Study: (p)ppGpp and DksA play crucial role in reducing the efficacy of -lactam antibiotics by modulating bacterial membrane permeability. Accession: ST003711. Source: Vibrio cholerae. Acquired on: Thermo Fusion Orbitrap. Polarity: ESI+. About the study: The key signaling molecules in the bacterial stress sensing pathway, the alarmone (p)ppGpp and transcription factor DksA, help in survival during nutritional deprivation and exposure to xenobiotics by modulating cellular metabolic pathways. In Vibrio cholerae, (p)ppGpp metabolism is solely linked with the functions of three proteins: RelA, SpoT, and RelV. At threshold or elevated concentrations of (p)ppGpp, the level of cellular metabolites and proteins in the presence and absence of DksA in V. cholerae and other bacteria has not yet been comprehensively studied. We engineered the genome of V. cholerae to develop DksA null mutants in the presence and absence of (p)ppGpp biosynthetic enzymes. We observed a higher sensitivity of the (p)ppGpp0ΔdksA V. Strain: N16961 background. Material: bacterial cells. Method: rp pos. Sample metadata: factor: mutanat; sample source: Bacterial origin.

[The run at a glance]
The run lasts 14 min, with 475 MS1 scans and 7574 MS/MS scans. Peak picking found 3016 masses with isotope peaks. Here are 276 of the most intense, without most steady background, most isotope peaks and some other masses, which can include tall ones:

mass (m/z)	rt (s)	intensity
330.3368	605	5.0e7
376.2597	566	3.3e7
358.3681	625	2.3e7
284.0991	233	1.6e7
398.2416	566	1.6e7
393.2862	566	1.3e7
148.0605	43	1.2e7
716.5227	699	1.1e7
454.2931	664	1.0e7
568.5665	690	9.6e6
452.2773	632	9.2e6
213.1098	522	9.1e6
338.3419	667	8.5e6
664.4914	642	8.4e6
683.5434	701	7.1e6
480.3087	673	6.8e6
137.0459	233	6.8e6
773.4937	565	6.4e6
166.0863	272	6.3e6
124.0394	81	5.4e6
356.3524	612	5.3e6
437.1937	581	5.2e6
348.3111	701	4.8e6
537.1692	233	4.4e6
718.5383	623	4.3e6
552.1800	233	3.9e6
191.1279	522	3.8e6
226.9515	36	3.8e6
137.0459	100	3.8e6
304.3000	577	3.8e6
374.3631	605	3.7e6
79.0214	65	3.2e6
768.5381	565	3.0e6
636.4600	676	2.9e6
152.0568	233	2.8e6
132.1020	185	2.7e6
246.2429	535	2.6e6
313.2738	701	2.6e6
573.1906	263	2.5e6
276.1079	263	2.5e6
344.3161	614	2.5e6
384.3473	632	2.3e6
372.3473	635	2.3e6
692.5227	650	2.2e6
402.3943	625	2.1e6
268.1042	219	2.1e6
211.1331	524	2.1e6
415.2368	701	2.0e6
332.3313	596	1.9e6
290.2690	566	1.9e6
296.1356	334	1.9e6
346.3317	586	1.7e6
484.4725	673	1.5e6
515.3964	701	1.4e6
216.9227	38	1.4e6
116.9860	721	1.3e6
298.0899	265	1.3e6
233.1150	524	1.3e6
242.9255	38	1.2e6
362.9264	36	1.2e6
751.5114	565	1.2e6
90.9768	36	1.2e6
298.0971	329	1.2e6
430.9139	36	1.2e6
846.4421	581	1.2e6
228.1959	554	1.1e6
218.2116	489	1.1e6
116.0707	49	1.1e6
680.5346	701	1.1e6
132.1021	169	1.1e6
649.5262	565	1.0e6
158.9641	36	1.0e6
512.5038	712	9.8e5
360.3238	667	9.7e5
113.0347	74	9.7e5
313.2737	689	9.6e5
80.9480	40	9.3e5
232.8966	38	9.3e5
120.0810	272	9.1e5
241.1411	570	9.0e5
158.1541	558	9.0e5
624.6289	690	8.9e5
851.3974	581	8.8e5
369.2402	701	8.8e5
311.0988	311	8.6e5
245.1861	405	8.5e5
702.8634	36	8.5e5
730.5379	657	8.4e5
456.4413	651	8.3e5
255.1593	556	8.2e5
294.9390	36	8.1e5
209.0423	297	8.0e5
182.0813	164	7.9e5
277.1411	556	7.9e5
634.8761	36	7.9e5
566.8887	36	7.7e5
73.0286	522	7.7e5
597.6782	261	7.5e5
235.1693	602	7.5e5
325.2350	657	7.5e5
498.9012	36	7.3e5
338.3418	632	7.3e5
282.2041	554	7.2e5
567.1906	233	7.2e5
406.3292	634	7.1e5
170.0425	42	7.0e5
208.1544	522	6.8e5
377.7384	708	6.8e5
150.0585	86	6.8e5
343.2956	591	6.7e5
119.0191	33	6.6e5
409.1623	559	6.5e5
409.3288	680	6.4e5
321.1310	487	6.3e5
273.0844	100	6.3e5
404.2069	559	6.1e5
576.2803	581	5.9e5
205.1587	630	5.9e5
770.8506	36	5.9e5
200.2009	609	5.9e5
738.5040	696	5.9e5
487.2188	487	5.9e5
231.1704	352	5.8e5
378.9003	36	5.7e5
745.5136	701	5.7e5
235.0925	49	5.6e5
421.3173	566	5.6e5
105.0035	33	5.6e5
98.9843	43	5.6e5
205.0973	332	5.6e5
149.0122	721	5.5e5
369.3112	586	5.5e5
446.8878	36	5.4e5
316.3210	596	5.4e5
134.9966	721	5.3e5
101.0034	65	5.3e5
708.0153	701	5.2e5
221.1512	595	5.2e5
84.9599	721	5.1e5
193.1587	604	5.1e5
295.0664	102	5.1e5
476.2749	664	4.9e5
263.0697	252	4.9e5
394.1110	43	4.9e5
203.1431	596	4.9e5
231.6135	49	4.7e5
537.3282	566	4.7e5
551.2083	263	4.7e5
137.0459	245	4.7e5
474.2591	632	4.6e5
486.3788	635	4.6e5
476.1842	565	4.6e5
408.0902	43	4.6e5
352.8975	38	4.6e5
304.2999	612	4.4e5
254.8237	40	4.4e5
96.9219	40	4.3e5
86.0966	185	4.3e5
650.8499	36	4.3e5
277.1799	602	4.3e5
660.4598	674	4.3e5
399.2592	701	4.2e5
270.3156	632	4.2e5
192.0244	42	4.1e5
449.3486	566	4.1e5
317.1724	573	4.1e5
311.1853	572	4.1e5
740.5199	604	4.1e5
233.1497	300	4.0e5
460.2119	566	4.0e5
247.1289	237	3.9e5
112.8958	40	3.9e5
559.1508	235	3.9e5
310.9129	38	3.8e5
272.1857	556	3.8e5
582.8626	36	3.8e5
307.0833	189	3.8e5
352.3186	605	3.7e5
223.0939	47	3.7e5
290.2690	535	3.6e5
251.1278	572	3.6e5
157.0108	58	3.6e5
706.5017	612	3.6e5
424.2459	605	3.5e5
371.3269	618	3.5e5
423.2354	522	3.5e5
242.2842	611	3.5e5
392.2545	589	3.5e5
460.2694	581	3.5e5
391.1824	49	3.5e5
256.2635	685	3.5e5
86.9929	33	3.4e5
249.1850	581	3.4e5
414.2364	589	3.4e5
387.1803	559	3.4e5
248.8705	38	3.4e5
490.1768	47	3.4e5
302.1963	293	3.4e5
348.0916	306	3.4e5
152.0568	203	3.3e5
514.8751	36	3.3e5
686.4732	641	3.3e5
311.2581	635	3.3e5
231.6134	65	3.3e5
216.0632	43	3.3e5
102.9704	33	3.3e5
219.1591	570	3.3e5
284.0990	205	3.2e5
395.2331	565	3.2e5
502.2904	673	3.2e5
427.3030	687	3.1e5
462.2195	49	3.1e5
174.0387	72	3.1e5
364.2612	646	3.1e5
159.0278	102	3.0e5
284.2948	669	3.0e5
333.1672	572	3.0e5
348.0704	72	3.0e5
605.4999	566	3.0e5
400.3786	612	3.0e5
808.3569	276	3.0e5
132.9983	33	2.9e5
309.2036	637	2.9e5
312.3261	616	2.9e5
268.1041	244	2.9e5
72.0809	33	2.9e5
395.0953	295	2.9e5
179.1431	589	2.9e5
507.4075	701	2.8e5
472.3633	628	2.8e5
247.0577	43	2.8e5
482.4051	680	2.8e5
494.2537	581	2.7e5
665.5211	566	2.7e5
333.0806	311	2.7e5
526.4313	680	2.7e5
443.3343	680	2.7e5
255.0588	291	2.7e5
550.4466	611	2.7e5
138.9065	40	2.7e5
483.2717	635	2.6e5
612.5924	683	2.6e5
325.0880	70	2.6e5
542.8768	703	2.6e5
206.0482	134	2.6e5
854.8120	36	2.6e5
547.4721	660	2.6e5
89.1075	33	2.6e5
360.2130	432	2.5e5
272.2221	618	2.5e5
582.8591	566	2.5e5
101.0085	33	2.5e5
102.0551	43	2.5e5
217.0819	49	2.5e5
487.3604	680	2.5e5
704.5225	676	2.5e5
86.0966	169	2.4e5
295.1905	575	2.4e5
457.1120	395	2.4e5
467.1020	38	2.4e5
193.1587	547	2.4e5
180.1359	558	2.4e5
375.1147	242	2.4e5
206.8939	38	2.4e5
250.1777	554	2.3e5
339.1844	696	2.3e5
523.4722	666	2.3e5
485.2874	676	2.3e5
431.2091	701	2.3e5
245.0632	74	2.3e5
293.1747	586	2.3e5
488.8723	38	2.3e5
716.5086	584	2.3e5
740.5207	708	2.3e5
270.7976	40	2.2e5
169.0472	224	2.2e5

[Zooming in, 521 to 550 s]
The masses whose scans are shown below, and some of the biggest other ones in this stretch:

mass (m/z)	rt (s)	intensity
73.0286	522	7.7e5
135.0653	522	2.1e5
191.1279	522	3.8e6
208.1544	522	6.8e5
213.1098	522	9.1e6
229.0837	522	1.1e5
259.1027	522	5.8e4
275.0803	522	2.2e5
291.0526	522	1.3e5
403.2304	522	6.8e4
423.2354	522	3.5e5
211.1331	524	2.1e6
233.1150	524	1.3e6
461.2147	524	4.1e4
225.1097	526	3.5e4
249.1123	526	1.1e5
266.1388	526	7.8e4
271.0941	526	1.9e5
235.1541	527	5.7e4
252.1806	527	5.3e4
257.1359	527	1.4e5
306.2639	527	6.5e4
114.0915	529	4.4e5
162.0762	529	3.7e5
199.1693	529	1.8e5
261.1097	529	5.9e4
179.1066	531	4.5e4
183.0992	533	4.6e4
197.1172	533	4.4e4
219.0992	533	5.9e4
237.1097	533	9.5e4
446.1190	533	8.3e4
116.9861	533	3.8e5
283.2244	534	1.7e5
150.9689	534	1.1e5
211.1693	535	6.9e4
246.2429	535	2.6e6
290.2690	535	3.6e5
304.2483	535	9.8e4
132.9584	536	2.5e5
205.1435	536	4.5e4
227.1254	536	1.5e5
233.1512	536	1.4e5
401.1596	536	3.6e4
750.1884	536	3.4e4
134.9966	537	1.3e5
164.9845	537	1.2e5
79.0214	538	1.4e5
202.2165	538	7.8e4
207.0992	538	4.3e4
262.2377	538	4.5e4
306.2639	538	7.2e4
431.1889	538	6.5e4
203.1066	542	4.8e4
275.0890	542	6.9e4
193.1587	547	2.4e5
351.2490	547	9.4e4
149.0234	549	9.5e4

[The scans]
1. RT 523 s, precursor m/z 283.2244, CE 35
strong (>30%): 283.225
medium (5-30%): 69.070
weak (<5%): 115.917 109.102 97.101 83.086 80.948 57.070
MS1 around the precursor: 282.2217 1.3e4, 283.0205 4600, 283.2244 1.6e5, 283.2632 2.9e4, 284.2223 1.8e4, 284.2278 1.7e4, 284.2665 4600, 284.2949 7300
Likely formula C15H32O3 ([M+Na]+, ion C15H32NaO3+). Likely class: Organooxygen compounds. Another ion of the same compound would help confirm this.
Annotated peaks:
57.070 = C4H9+
69.070 = C5H9+
83.086 = C6H11+
97.101 = C7H13+
109.102 = C8H13+
283.225 = C15H32NaO3+ (precursor)

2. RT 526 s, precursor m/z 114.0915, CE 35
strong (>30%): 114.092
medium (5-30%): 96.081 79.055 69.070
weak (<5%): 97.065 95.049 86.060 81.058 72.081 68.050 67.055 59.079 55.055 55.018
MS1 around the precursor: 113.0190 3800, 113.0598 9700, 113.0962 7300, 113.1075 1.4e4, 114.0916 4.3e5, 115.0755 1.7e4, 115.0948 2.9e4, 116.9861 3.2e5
Composition C6H12NO+; not identified further.
Annotated peaks:
55.018 = C3H3O+
55.055 = C4H7+
67.055 = C5H7+
68.050 = C4H6N+
69.070 = C5H9+
72.081 = C4H10N+
79.055 = C6H7+
86.060 = C4H8NO+
96.081 = C6H10N+
97.065 = C6H9O+
114.092 = C6H12NO+ (precursor)

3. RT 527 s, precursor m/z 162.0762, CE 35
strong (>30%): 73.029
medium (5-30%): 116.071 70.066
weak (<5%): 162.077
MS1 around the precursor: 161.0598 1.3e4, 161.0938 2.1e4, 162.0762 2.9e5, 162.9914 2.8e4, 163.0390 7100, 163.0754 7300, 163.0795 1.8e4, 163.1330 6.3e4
Composition C6H12NO4+; not identified further.
Annotated peaks:
70.066 = C4H8N+
73.029 = C3H5O2+
116.071 = C5H10NO2+
162.077 = C6H12NO4+ (precursor)

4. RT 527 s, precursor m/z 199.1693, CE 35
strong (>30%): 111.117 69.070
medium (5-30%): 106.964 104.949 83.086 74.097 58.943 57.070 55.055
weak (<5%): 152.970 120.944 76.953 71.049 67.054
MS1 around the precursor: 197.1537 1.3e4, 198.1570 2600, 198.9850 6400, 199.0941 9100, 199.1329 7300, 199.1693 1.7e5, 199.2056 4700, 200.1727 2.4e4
Composition C12H23O2+; not identified further.
Annotated peaks:
55.055 = C4H7+
57.070 = C4H9+
67.054 = C5H7+
69.070 = C5H9+
83.086 = C6H11+
111.117 = C8H15+

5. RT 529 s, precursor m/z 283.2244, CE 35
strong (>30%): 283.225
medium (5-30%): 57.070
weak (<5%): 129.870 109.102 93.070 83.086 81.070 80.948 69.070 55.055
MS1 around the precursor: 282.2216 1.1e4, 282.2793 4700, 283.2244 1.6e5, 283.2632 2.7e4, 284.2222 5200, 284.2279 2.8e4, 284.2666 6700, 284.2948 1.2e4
Likely formula C15H32O3 ([M+Na]+, ion C15H32NaO3+). Likely class: Organooxygen compounds. Another ion of the same compound would help confirm this.
Annotated peaks:
55.055 = C4H7+
57.070 = C4H9+
69.070 = C5H9+
81.070 = C6H9+
83.086 = C6H11+
93.070 = C7H9+
109.102 = C8H13+
283.225 = C15H32NaO3+ (precursor)

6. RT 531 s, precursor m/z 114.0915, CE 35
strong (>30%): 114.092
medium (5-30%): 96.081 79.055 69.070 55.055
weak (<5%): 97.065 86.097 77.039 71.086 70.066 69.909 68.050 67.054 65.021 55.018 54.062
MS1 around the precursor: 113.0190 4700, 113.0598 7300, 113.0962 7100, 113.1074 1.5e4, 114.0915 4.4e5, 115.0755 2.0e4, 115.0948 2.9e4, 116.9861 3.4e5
Composition C6H12NO+; not identified further.
Annotated peaks:
55.018 = C3H3O+
55.055 = C4H7+
67.054 = C5H7+
68.050 = C4H6N+
69.070 = C5H9+
70.066 = C4H8N+
71.086 = C5H11+
79.055 = C6H7+
86.097 = C5H12N+
96.081 = C6H10N+
97.065 = C6H9O+
114.092 = C6H12NO+ (precursor)

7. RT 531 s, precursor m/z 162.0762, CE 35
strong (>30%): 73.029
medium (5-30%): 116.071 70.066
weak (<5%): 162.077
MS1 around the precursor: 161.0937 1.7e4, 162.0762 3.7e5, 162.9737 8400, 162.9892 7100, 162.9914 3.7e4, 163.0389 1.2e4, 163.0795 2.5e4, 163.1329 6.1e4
Composition C6H12NO4+; not identified further.
Annotated peaks:
70.066 = C4H8N+
73.029 = C3H5O2+
116.071 = C5H10NO2+
162.077 = C6H12NO4+ (precursor)

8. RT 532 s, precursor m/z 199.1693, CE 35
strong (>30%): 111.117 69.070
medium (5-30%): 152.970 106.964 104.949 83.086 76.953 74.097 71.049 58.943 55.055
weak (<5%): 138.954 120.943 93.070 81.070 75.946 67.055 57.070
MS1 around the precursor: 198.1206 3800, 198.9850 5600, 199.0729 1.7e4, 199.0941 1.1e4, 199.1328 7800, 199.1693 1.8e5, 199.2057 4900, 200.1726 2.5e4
Composition C12H23O2+; not identified further.
Annotated peaks:
55.055 = C4H7+
69.070 = C5H9+
71.049 = C4H7O+
83.086 = C6H11+
93.070 = C7H9+
111.117 = C8H15+

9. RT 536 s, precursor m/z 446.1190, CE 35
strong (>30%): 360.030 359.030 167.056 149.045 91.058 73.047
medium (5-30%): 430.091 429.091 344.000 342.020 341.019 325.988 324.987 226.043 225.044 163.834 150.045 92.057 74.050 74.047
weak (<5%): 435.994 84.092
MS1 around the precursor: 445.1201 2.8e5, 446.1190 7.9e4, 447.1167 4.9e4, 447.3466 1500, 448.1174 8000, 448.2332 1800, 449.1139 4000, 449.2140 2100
Likely siloxane background ion.

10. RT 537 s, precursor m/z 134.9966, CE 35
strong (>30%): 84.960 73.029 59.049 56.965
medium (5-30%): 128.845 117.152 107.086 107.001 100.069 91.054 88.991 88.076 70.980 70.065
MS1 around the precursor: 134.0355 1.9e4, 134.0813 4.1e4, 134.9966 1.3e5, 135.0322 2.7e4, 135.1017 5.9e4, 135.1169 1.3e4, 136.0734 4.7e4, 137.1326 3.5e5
Likely metal adduct ion. The spectrum may be mixed.

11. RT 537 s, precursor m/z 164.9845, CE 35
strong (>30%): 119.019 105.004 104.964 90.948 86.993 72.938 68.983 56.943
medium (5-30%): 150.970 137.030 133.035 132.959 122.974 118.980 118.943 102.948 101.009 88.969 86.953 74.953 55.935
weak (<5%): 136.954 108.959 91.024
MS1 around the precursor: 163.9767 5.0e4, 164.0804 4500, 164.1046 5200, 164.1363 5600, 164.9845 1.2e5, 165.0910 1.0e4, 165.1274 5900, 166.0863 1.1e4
Likely inorganic or metal-containing ion.

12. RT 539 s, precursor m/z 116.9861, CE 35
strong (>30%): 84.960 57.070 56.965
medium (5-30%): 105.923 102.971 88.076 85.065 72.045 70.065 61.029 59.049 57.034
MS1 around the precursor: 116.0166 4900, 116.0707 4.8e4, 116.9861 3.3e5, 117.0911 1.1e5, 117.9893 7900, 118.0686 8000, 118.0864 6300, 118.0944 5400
Likely inorganic or metal-containing ion. A better scan would help confirm this.

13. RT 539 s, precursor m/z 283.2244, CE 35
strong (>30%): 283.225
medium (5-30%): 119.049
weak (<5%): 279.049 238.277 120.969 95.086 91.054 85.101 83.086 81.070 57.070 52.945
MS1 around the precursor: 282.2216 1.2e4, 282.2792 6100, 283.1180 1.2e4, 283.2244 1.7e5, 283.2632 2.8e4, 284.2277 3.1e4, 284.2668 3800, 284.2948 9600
Composition C15H32NaO3+; not identified further. Another ion of the same compound would help confirm this.

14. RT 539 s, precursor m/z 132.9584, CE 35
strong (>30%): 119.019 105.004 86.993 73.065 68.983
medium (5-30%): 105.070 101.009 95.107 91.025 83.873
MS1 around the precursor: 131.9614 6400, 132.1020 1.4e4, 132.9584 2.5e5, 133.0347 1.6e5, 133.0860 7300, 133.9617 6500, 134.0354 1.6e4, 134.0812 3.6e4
No annotation.

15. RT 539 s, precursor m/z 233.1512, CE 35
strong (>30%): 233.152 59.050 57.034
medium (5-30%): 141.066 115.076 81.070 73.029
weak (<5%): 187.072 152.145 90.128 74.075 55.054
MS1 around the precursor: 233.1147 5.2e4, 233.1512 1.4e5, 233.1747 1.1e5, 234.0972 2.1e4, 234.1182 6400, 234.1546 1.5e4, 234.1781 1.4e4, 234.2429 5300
Likely formula C13H22O2 ([M+Na]+, ion C13H22NaO2+). Another ion of the same compound would help confirm this. The spectrum may be mixed.
Annotated peaks:
55.054 = C4H7+
57.034 = C3H5O+
59.050 = C3H7O+
73.029 = C3H5O2+
81.070 = C6H9+
115.076 = C6H11O2+
233.152 = C13H22NaO2+ (precursor)

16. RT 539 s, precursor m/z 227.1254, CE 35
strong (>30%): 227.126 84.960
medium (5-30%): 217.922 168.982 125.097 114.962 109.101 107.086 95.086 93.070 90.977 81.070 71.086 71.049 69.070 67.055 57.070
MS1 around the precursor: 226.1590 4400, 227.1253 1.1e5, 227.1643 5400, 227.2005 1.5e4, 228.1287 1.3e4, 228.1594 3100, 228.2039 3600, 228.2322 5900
Best ion formula, uncertain: C10H20NaO4+. This spectrum alone may not be enough to confirm it.
Annotated peaks:
57.070 = C4H9+
67.055 = C5H7+
69.070 = C5H9+
71.049 = C4H7O+
71.086 = C5H11+
81.070 = C6H9+
93.070 = C7H9+
95.086 = C7H11+
107.086 = C8H11+
109.101 = C8H13+
125.097 = C8H13O+
227.126 = C10H20NaO4+ (precursor)

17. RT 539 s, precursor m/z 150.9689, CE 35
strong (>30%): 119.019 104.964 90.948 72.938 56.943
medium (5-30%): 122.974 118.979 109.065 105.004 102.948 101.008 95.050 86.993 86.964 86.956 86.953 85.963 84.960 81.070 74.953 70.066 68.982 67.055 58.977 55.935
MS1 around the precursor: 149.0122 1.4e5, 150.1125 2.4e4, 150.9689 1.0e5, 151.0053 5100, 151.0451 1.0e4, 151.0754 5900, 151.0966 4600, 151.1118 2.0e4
Likely inorganic or metal-containing ion.

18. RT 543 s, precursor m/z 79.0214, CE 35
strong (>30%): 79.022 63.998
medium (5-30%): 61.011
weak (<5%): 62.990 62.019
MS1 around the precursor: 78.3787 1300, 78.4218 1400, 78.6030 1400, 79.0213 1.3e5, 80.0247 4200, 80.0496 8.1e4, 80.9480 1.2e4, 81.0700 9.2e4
Likely Dimethyl sulfoxide, C[S+](C)[O-] (C2H6OS, [M+H]+). A better scan would help confirm this.
Annotated peaks:
61.011 = C2H5S+
62.990 = CH3OS+
79.022 = C2H7OS+ (precursor)
Candidates for C2H6OS [M+H]+, with the chance of each:
Dimethyl sulfoxide, C[S+](C)[O-]: 0.84
none of these: 0.16

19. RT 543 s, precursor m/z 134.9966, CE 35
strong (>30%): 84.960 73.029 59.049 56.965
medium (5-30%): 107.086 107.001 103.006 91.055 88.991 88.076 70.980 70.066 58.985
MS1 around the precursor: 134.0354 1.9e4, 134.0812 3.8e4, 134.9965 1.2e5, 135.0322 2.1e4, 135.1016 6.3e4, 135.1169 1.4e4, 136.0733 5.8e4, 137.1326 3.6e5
Likely metal adduct ion. The spectrum may be mixed.

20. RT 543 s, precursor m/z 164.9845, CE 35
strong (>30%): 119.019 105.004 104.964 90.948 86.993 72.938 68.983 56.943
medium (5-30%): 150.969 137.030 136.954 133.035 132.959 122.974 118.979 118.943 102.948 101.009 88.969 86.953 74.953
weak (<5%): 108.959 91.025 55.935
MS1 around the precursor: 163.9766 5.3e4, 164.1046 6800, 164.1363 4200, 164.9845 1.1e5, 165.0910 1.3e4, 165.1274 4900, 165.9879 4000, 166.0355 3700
Likely inorganic or metal-containing ion.

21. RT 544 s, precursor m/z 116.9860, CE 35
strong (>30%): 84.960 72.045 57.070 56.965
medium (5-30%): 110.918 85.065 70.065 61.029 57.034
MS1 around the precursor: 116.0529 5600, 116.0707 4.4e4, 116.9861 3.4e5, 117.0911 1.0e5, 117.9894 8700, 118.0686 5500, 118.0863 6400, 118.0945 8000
Likely inorganic or metal-containing ion. A better scan would help confirm this.

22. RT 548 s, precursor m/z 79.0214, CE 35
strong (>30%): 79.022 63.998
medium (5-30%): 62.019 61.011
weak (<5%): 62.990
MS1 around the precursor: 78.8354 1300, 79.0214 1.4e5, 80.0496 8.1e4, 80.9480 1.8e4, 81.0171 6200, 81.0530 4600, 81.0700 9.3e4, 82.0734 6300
Best structure, with high confidence: Dimethyl sulfoxide, C[S+](C)[O-] (C2H6OS, [M+H]+).
Annotated peaks:
61.011 = C2H5S+
62.990 = CH3OS+
79.022 = C2H7OS+ (precursor)
Candidates for C2H6OS [M+H]+, with the chance of each:
Dimethyl sulfoxide, C[S+](C)[O-]: 0.90
none of these: 0.10

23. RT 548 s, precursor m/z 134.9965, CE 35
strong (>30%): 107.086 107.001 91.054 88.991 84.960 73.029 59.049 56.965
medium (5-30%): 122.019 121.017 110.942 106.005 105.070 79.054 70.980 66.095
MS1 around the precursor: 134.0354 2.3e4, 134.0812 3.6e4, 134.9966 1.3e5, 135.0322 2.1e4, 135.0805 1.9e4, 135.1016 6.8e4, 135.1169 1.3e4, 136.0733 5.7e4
Likely metal adduct ion. A better scan would help confirm this. The spectrum may be mixed.

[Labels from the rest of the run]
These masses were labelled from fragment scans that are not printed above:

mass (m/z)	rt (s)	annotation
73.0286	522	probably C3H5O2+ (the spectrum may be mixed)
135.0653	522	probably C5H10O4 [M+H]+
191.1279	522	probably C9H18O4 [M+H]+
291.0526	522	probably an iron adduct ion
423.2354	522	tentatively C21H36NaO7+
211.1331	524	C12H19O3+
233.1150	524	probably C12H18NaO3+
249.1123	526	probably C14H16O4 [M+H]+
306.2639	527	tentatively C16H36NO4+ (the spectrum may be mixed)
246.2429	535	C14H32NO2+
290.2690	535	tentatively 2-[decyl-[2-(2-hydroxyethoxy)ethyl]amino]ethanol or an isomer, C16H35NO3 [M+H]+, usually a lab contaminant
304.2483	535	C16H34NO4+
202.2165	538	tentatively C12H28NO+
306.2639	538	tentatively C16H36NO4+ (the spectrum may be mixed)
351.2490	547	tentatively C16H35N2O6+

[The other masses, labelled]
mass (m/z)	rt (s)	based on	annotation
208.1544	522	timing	probably [M+NH4]+ of the molecule that gives 191.1279 (C9H18O4)
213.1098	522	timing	probably [M+Na]+ of the molecule that gives 191.1279 (C9H18O4)
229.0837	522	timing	probably [M+K]+ of the molecule that gives 191.1279 (C9H18O4)
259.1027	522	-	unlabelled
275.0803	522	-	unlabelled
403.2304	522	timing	probably [2M+Na]+ of the molecule that gives 191.1279 (C9H18O4)
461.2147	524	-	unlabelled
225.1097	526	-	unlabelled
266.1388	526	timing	probably [M+NH4]+ of the molecule that gives 249.1123 (C14H16O4)
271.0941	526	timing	probably [M+Na]+ of the molecule that gives 249.1123 (C14H16O4)
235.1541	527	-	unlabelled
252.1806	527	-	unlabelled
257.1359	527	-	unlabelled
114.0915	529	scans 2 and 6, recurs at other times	C6H12NO+ (perhaps background, or a peak's tail)
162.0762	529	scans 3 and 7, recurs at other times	C6H12NO4+ (perhaps background, or a peak's tail)
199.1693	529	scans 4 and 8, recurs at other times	C12H23O2+ (perhaps background, or a peak's tail)
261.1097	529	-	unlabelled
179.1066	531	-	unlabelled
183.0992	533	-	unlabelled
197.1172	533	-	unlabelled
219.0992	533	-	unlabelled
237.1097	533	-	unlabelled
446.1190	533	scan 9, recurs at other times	probably a siloxane background ion (perhaps background, or a peak's tail)
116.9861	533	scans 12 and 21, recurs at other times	probably an inorganic or metal-containing ion (perhaps background, or a peak's tail)
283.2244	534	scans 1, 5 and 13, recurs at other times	probably C15H32O3 [M+Na]+ (perhaps background, or a peak's tail)
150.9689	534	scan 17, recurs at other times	probably an inorganic or metal-containing ion (perhaps background, or a peak's tail)
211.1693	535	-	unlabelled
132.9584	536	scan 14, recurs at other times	unlabelled (perhaps background, or a peak's tail)
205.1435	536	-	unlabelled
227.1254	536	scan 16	tentatively C10H20NaO4+
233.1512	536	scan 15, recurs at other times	probably C13H22O2 [M+Na]+ (the spectrum may be mixed) (perhaps background, or a peak's tail)
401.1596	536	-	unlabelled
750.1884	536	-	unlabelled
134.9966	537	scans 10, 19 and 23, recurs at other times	probably a metal adduct ion (perhaps background, or a peak's tail)
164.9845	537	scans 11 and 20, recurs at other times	probably an inorganic or metal-containing ion (perhaps background, or a peak's tail)
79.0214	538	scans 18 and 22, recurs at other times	likely Dimethyl sulfoxide, C2H6OS [M+H]+, usually a lab contaminant (perhaps background, or a peak's tail)
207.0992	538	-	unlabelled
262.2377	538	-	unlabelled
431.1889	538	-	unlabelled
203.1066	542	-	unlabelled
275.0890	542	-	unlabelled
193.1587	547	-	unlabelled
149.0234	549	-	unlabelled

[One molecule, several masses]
- At 522 s, 5 masses probably come from one molecule, C9H18O4: 191.1279 [M+H]+, 213.1098 [M+Na]+, 208.1544 [M+NH4]+, 229.0837 [M+K]+ and 403.2304 [2M+Na]+.
- At 526 s, 3 masses probably come from one molecule, C14H16O4: 249.1123 [M+H]+, 271.0941 [M+Na]+ and 266.1388 [M+NH4]+.